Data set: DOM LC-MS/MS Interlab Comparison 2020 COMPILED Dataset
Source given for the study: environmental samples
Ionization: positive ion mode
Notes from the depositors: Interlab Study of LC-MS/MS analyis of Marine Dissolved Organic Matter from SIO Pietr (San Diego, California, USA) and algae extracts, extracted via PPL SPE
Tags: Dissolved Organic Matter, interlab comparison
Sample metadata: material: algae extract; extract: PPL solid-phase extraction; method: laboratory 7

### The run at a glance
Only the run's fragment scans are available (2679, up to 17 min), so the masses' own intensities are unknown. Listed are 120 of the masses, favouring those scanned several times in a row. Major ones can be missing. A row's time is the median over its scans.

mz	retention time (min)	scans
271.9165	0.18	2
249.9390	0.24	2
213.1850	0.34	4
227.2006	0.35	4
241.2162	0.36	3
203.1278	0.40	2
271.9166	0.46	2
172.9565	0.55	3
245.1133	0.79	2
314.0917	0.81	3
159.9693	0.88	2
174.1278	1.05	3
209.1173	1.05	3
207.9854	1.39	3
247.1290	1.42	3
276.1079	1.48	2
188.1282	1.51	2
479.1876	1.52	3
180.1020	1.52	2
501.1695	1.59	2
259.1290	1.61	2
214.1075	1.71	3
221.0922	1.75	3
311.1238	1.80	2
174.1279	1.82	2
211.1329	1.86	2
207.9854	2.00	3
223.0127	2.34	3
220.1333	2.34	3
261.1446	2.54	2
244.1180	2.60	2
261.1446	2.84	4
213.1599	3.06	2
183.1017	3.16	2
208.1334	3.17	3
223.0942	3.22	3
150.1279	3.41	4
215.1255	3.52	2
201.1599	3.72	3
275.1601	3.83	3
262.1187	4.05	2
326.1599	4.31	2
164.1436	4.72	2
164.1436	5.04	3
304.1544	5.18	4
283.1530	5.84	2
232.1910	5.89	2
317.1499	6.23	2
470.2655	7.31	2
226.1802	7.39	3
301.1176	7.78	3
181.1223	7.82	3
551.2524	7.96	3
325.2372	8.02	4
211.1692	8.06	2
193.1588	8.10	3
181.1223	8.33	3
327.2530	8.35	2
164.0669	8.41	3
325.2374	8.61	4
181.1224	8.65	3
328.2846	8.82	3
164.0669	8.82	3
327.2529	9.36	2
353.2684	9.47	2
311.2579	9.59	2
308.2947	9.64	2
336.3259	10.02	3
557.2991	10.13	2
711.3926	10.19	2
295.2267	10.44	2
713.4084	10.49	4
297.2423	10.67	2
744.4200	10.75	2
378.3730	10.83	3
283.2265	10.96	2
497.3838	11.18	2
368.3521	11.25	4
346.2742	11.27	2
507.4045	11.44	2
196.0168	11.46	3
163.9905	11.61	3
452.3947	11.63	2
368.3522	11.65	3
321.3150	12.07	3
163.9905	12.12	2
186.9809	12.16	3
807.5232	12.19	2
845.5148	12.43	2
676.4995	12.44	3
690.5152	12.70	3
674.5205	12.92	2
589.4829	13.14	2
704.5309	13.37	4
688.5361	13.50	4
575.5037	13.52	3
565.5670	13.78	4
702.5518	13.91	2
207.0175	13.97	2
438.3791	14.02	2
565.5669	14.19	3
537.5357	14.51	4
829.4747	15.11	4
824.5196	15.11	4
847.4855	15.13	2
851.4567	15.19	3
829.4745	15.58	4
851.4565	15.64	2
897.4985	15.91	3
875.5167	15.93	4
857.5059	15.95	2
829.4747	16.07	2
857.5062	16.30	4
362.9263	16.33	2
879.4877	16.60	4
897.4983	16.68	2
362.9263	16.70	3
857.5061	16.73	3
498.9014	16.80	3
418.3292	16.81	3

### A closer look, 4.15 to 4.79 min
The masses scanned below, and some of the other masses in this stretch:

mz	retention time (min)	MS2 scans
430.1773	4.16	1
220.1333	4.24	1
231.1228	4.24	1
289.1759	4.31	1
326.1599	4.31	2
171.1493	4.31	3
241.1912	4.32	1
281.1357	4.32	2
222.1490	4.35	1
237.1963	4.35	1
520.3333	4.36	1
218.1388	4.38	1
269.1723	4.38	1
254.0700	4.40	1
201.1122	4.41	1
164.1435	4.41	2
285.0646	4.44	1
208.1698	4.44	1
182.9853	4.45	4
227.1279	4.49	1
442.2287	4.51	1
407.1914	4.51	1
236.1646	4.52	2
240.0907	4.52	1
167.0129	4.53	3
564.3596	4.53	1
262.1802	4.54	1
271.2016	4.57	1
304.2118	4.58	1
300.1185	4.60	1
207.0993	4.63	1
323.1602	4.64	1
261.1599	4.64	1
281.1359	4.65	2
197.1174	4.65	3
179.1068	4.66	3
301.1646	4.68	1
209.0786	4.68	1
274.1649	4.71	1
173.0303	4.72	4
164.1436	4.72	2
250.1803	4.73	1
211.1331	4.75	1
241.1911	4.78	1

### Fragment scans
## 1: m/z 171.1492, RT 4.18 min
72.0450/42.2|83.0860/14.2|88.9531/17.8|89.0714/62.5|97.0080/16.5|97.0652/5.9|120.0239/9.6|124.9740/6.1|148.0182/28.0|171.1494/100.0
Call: Ion C9H19N2O+, likely [M+H]+ of C9H18N2O; structure open.
Peaks:
72.0450: C3H6NO+ loss of C6H13N
83.0860: C6H11+ loss of C3H8N2O
89.0714: C3H9N2O+ loss of C6H10
97.0652: C6H9O+ loss of C3H10N2
171.1494: C9H19N2O+ precursor
Possible structures for C9H18N2O [M+H]+ (probability):
0.50 3-Cyclohexyl-1,1-dimethylurea, CN(C)C(=O)NC1CCCCC1
0.50 something else

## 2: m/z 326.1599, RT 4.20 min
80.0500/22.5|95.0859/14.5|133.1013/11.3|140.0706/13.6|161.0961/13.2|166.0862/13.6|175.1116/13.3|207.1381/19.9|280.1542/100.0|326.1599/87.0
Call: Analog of 3-Pyrrolidineacetic acid, 2-carboxy-4-[(1Z,3E,5R)-5-carboxy-1-methyl-1,3-hexadien-1-yl]-, (2S,3S,4S)- (CC(=CC=CC(C)C(=O)O)C1CNC(C(=O)O)C1CC(=O)O); mass difference +14.0157, +CH2. Formula C16H23NO6, [M+H]+. Suggests one more CH2 (methylated form or homolog). The formula is firmer than the structure.
Peaks:
80.0500: C5H6N+
95.0859: C7H11+
133.1013: C10H13+
140.0706: C7H10NO2+
161.0961: C11H13O+
166.0862: C9H12NO2+
175.1116: C12H15O+
207.1381: C13H19O2+
280.1542: C15H22NO4+ loss of CH2O2
326.1599: C16H24NO6+ precursor

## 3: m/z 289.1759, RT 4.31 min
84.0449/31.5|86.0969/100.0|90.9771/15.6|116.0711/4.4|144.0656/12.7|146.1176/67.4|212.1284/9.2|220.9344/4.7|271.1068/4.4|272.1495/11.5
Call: Ion C13H25N2O5+, likely [M+H]+ of C13H24N2O5; structure open. Class: Carboxylic acids and derivatives.
Peaks:
84.0449: C4H6NO+
86.0969: C5H12N+
116.0711: C5H10NO2+
144.0656: C6H10NO3+
146.1176: C7H16NO2+
212.1284: C11H18NO3+ loss of C2H7NO2
272.1495: C13H22NO5+ loss of NH3
Possible structures for C13H24N2O5 [M+H]+ (probability):
0.13 COC(=O)C(N)CCC(=O)NC(CC(C)C)C(=O)OC (in silico)
0.87 something else

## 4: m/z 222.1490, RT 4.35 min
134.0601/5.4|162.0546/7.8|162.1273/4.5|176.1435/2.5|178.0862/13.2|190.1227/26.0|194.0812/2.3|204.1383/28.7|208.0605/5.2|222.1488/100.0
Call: Composition C13H20NO2+; not identified further.
Peaks:
134.0601: C8H8NO+ loss of C5H12O
162.1273: C11H16N+ loss of C2H4O2
176.1435: C12H18N+ loss of CH2O2
178.0862: C10H12NO2+ loss of C3H8
190.1227: C12H16NO+ loss of CH4O
204.1383: C13H18NO+ loss of H2O
222.1488: C13H20NO2+ precursor

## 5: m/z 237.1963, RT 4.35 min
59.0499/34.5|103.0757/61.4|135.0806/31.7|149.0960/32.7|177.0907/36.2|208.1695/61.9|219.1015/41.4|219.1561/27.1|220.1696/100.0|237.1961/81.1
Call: Precursor loses NH3 to 220.1696. Low-mass fragments fit 149.0960 C10H13O+, 135.0806 C9H11O+.

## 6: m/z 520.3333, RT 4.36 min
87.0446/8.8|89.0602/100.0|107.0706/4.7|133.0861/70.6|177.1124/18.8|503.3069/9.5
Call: undecaethylene glycol, C22H46O12, [M+NH4]+, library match (level 2). SMILES OCCOCCOCCOCCOCCOCCOCCOCCOCCOCCOCCO.
Peaks:
87.0446: C4H7O2+
89.0602: C4H9O2+ (*CCOCCO)
133.0861: C6H13O3+ (*CCOCCOCCO)
177.1124: C8H17O4+ (*CCOCCOCCOCCO)
503.3069: C22H47O12+ loss of NH3

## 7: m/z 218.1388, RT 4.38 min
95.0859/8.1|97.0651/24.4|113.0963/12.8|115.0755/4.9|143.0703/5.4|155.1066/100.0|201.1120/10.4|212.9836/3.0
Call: Composition C10H20NO4+; not identified further.
Peaks:
95.0859: C7H11+
97.0651: C6H9O+
113.0963: C7H13O+
115.0755: C6H11O2+
143.0703: C7H11O3+ loss of C3H9NO
155.1066: C9H15O2+ loss of CH5NO2
201.1120: C10H17O4+ loss of NH3

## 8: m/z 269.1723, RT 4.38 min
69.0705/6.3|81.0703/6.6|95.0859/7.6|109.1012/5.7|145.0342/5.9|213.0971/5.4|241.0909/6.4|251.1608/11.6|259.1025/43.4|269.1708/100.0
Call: Low-mass fragments fit 69.0705 C5H9+.

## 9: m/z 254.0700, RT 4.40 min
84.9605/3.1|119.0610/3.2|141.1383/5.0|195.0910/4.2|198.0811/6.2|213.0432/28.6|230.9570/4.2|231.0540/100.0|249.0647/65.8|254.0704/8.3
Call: Reads as metal adduct ion.

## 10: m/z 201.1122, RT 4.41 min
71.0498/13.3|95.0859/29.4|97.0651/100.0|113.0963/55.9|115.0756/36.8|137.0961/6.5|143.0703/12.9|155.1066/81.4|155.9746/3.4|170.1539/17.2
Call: Ion C10H17O4+, likely [M+H]+ of C10H16O4; structure open.
Peaks:
71.0498: C4H7O+
95.0859: C7H11+
97.0651: C6H9O+
113.0963: C7H13O+ loss of C3H4O3
115.0756: C6H11O2+ loss of C4H6O2
137.0961: C9H13O+ loss of CH2O2 + H2O
143.0703: C7H11O3+ loss of C3H6O
155.1066: C9H15O2+ loss of CH2O2

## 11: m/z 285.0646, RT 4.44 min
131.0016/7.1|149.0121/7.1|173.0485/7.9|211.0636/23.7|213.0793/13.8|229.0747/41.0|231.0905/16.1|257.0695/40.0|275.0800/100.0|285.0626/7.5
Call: Reads as metal adduct ion.

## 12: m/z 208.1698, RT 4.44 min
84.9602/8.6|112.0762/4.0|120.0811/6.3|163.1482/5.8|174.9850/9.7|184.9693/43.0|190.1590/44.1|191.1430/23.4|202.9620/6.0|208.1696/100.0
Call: Best ion formula, uncertain: C13H22NO+.
Peaks:
112.0762: C6H10NO+ loss of C7H12
120.0811: C8H10N+ loss of C5H12O
163.1482: C12H19+ loss of CH3NO
190.1590: C13H20N+ loss of H2O
191.1430: C13H19O+ loss of NH3
208.1696: C13H22NO+ precursor

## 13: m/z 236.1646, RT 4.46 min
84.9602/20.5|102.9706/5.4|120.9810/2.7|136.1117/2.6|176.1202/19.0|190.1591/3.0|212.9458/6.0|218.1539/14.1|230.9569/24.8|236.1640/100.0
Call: Composition C14H22NO2+; not identified further. A better scan would help confirm this.

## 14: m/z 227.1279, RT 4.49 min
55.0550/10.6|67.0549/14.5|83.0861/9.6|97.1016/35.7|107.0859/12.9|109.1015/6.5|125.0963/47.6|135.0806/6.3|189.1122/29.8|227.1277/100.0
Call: Composition C12H19O4+; not identified further.
Peaks:
55.0550: C4H7+
67.0549: C5H7+
83.0861: C6H11+
97.1016: C7H13+
107.0859: C8H11+
109.1015: C8H13+
125.0963: C8H13O+
135.0806: C9H11O+ loss of C3H8O3
189.1122: C9H17O4+ loss of C3H2
227.1277: C12H19O4+ precursor

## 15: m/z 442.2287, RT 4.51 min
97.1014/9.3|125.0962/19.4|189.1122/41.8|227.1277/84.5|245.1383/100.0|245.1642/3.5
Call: Tentatively the lipid MGMG 9:1;O2 (C18H32O11, [M+NH4]+).
Peaks:
97.1014: C7H13+
125.0962: C8H13O+
189.1122: C9H17O4+
227.1277: C12H19O4+
245.1383: C12H21O5+

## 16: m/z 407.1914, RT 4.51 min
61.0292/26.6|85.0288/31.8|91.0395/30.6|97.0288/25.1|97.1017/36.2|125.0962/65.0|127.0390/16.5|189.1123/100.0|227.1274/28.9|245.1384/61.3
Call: Tentatively the lipid MGMG 9:1;O2 (C18H32O11, [M+H-H2O]+).
Peaks:
61.0292: C2H5O2+
85.0288: C4H5O2+
91.0395: C3H7O3+
97.0288: C5H5O2+
97.1017: C7H13+
125.0962: C8H13O+
127.0390: C6H7O3+
189.1123: C9H17O4+
245.1384: C12H21O5+

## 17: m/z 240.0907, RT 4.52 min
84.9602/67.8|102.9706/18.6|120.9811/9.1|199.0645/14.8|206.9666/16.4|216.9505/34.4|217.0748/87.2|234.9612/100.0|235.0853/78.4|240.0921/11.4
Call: Unassigned.

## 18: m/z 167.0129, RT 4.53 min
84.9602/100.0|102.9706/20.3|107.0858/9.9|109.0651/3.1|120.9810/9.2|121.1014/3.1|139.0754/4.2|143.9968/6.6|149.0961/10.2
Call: Probably not a sample metabolite as such: calcium adduct ion, CaC5H7N2O2+.

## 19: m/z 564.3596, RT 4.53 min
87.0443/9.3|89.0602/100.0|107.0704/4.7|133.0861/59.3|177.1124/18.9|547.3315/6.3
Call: Tentative: dodecaethylene glycol (C24H50O13, [M+NH4]+), OCCOCCOCCOCCOCCOCCOCCOCCOCCOCCOCCOCCO, or a close isomer.
Peaks:
87.0443: C4H7O2+
89.0602: C4H9O2+
133.0861: C6H13O3+
177.1124: C8H17O4+

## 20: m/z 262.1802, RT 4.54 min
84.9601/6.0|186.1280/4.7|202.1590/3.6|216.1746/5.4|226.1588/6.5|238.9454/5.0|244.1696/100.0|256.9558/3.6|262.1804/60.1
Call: Ion C16H24NO2+, likely [M+H]+ of C16H23NO2; structure open.
Peaks:
186.1280: C13H16N+ loss of C3H8O2
216.1746: C15H22N+ loss of CH2O2
226.1588: C16H20N+ loss of 2 H2O
244.1696: C16H22NO+ loss of H2O
262.1804: C16H24NO2+ precursor

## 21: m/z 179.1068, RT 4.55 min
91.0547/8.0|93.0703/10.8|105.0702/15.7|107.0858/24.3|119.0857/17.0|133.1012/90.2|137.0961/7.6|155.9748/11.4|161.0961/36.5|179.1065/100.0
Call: Composition C11H15O2+; not identified further.
Peaks:
91.0547: C7H7+ loss of C4H8O2
93.0703: C7H9+ loss of C4H6O2
105.0702: C8H9+ loss of C3H6O2
107.0858: C8H11+ loss of C3H4O2
119.0857: C9H11+ loss of C2H4O2
133.1012: C10H13+ loss of CH2O2
137.0961: C9H13O+ loss of C2H2O
161.0961: C11H13O+ loss of H2O
179.1065: C11H15O2+ precursor

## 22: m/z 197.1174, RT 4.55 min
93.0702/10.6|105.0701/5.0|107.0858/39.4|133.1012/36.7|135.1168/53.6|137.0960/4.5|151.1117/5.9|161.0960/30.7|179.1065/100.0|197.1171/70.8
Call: [M+H]+, C11H16O3, CC1(C)CC(O)CC2(C)OC(=O)C=C12, Loliolide [level 2].
Peaks:
93.0702: C7H9+
105.0701: C8H9+ loss of C3H8O3
107.0858: C8H11+ loss of C3H6O3
133.1012: C10H13+ loss of CH2O2 + H2O
135.1168: C10H15+ loss of CH2O3
137.0960: C9H13O+ loss of C2H4O2
151.1117: C10H15O+ loss of CH2O2
161.0960: C11H13O+ loss of 2 H2O
179.1065: C11H15O2+ loss of H2O
197.1171: C11H17O3+ precursor

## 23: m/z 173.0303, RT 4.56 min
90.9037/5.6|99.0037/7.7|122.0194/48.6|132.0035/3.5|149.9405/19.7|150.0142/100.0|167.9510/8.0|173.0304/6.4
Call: Reads as inorganic or metal-containing ion. A better scan would help confirm this.

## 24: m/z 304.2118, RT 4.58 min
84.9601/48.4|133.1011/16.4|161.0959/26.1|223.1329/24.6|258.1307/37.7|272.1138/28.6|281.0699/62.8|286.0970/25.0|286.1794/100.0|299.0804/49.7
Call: Best ion formula, uncertain: C15H30NO5+. This spectrum alone may not be enough to confirm it.

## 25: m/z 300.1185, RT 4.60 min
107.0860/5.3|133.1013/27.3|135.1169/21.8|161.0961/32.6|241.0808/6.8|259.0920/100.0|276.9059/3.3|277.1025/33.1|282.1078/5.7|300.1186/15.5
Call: Low-mass fragments fit 161.0961 C11H13O+, 133.1013 C10H13+, 107.0860 C8H11+.

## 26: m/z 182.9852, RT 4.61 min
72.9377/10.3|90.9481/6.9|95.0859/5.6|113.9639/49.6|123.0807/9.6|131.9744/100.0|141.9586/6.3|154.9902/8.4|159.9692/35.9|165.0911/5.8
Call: Reads as inorganic or metal-containing ion. A better scan would help confirm this.

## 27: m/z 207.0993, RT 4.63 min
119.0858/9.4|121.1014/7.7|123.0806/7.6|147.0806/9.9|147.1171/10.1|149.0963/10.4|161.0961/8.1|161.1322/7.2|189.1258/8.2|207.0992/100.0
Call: Best ion formula, uncertain: C10H16NaO3+.
Peaks:
119.0858: C9H11+
121.1014: C9H13+ loss of CH3NaO3
123.0806: C8H11O+ loss of C2H5NaO2
147.0806: C10H11O+
149.0963: C10H13O+
207.0992: C10H16NaO3+ precursor

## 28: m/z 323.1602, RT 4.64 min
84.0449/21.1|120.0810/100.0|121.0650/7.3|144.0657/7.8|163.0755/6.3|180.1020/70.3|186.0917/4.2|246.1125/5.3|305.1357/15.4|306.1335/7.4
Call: Level 3: related to the [M+H]+ ion of 3-amino-4-((1-methoxy-1-oxo-3-phenylpropan-2-yl)amino)-2-oxobutanoic acid pentanoyl chloride, CCCCC(=O)NC(CNC(Cc1ccccc1)C(=O)OC)C(=O)C(=O)O, with -C3H4O (-56.0262 Da). Ion C16H23N2O5+, neutral C16H22N2O5. The formula is firmer than the structure.
Peaks:
120.0810: C8H10N+
121.0650: C8H9O+
144.0657: C6H10NO3+
163.0755: C10H11O2+
180.1020: C10H14NO2+

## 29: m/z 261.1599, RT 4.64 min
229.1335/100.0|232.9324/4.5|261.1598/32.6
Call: Ion C15H21N2O2+, likely [M+H]+ of C15H20N2O2; structure open.
Peaks:
229.1335: C14H17N2O+ loss of CH4O
261.1598: C15H21N2O2+ precursor

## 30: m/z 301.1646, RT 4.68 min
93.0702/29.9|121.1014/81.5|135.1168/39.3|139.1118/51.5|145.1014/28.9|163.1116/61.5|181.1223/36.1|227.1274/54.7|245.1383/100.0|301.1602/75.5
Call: Precursor loses C6H10O5 to 139.1118, C6H12O6 to 121.1014. Low-mass fragments fit 139.1118 C9H15O+, 135.1168 C10H15+, 121.1014 C9H13+, 93.0702 C7H9+.

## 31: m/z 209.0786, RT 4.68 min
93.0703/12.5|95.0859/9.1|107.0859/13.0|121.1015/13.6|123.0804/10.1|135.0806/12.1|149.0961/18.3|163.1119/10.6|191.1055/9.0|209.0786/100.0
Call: Ion C9H14NaO4+, likely [M+Na]+ of C9H14O4; structure open. This ion alone may not settle the call.
Peaks:
93.0703: C7H9+
95.0859: C7H11+
107.0859: C8H11+
123.0804: C8H11O+ loss of CH3NaO3
135.0806: C9H11O+
209.0786: C9H14NaO4+ precursor

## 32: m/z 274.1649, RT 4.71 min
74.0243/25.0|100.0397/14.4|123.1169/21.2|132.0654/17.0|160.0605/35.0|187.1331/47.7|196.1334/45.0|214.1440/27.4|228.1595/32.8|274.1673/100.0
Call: Ion C13H24NO5+, likely [M+H]+ of C13H23NO5; structure open.
Peaks:
74.0243: C2H4NO2+
100.0397: C4H6NO2+
123.1169: C9H15+
132.0654: C5H10NO3+
160.0605: C6H10NO4+
187.1331: C10H19O3+ loss of C3H5NO2
196.1334: C11H18NO2+ loss of C2H6O3
214.1440: C11H20NO3+ loss of C2H4O2
228.1595: C12H22NO3+ loss of CH2O2
274.1673: C13H24NO5+ precursor

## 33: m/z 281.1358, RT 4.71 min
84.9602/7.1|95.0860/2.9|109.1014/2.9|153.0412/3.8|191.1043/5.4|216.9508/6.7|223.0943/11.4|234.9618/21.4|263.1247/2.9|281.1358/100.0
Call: Low-mass fragments fit 109.1014 C8H13+, 95.0860 C7H11+.

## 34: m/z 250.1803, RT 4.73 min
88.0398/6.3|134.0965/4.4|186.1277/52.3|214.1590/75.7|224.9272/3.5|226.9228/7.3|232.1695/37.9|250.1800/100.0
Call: Ion C15H24NO2+, likely [M+H]+ of C15H23NO2; structure open.
Peaks:
88.0398: C3H6NO2+
134.0965: C9H12N+
186.1277: C13H16N+
214.1590: C15H20N+ loss of 2 H2O
232.1695: C15H22NO+ loss of H2O
250.1800: C15H24NO2+ precursor

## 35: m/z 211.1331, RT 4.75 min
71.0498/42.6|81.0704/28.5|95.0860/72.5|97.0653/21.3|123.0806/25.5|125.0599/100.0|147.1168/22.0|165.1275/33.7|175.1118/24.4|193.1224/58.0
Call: Composition C12H19O3+; not identified further.
Peaks:
71.0498: C4H7O+
81.0704: C6H9+
95.0860: C7H11+
97.0653: C6H9O+
123.0806: C8H11O+ loss of C4H8O2
125.0599: C7H9O2+ loss of C5H10O
147.1168: C11H15+ loss of CH2O2 + H2O
165.1275: C11H17O+ loss of CH2O2
175.1118: C12H15O+ loss of 2 H2O
193.1224: C12H17O2+ loss of H2O
Possible structures for C12H18O3 [M+H]+ (probability):
0.15 Pestatheranone A, CCCC(=O)CCCC1=C(C)C(=O)OC1
0.85 something else

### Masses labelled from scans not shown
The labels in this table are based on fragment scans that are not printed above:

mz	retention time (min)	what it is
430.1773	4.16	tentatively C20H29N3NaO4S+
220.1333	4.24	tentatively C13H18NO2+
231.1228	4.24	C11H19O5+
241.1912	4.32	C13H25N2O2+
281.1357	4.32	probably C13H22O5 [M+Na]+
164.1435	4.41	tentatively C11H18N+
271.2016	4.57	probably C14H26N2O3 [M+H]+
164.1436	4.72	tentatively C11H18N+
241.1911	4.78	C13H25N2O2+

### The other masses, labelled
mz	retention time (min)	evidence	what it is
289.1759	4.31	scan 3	probably C13H24N2O5 [M+H]+
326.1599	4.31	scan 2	probably C16H23NO6 [M+H]+
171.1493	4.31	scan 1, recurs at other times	probably C9H18N2O [M+H]+ (perhaps background, or a peak's tail)
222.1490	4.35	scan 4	C13H20NO2+
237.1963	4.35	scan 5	not assigned
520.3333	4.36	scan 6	putatively undecaethylene glycol, C22H46O12 [M+NH4]+, usually a lab contaminant
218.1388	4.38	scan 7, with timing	probably [M+NH4]+ of the molecule that gives 201.1122 (C10H16O4)
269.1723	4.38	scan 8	not assigned
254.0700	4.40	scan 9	probably a metal adduct ion
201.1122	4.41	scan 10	probably C10H16O4 [M+H]+
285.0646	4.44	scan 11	probably a metal adduct ion
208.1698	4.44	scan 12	tentatively C13H22NO+
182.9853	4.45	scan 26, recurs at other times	probably an inorganic or metal-containing ion (perhaps background, or a peak's tail)
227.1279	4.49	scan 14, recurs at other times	C12H19O4+ (perhaps background, or a peak's tail)
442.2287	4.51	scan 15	tentatively MGMG 9:1;O2, C18H32O11 [M+NH4]+
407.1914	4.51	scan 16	tentatively MGMG 9:1;O2, C18H32O11 [M+H-H2O]+
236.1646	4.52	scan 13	probably C14H22NO2+
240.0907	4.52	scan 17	not assigned
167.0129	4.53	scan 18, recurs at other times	probably a calcium adduct ion (perhaps background, or a peak's tail)
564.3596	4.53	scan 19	tentatively dodecaethylene glycol or an isomer, C24H50O13 [M+NH4]+, usually a lab contaminant
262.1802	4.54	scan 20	probably C16H23NO2 [M+H]+
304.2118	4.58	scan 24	tentatively C15H30NO5+
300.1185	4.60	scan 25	not assigned
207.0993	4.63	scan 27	tentatively C10H16NaO3+
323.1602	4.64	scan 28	probably C16H22N2O5 [M+H]+
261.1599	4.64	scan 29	probably C15H20N2O2 [M+H]+
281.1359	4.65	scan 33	not assigned
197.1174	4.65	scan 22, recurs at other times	putatively Loliolide, C11H16O3 [M+H]+ (perhaps background, or a peak's tail)
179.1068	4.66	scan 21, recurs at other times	C11H15O2+ (perhaps background, or a peak's tail)
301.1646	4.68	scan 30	not assigned
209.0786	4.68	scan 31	probably C9H14O4 [M+Na]+
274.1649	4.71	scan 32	probably C13H23NO5 [M+H]+
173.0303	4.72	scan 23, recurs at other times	probably an inorganic or metal-containing ion (perhaps background, or a peak's tail)
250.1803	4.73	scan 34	probably C15H23NO2 [M+H]+
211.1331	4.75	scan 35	C12H19O3+

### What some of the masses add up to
- At 4.41 min, 2 masses probably come from one molecule, C10H16O4: 201.1122 [M+H]+ and 218.1388 [M+NH4]+.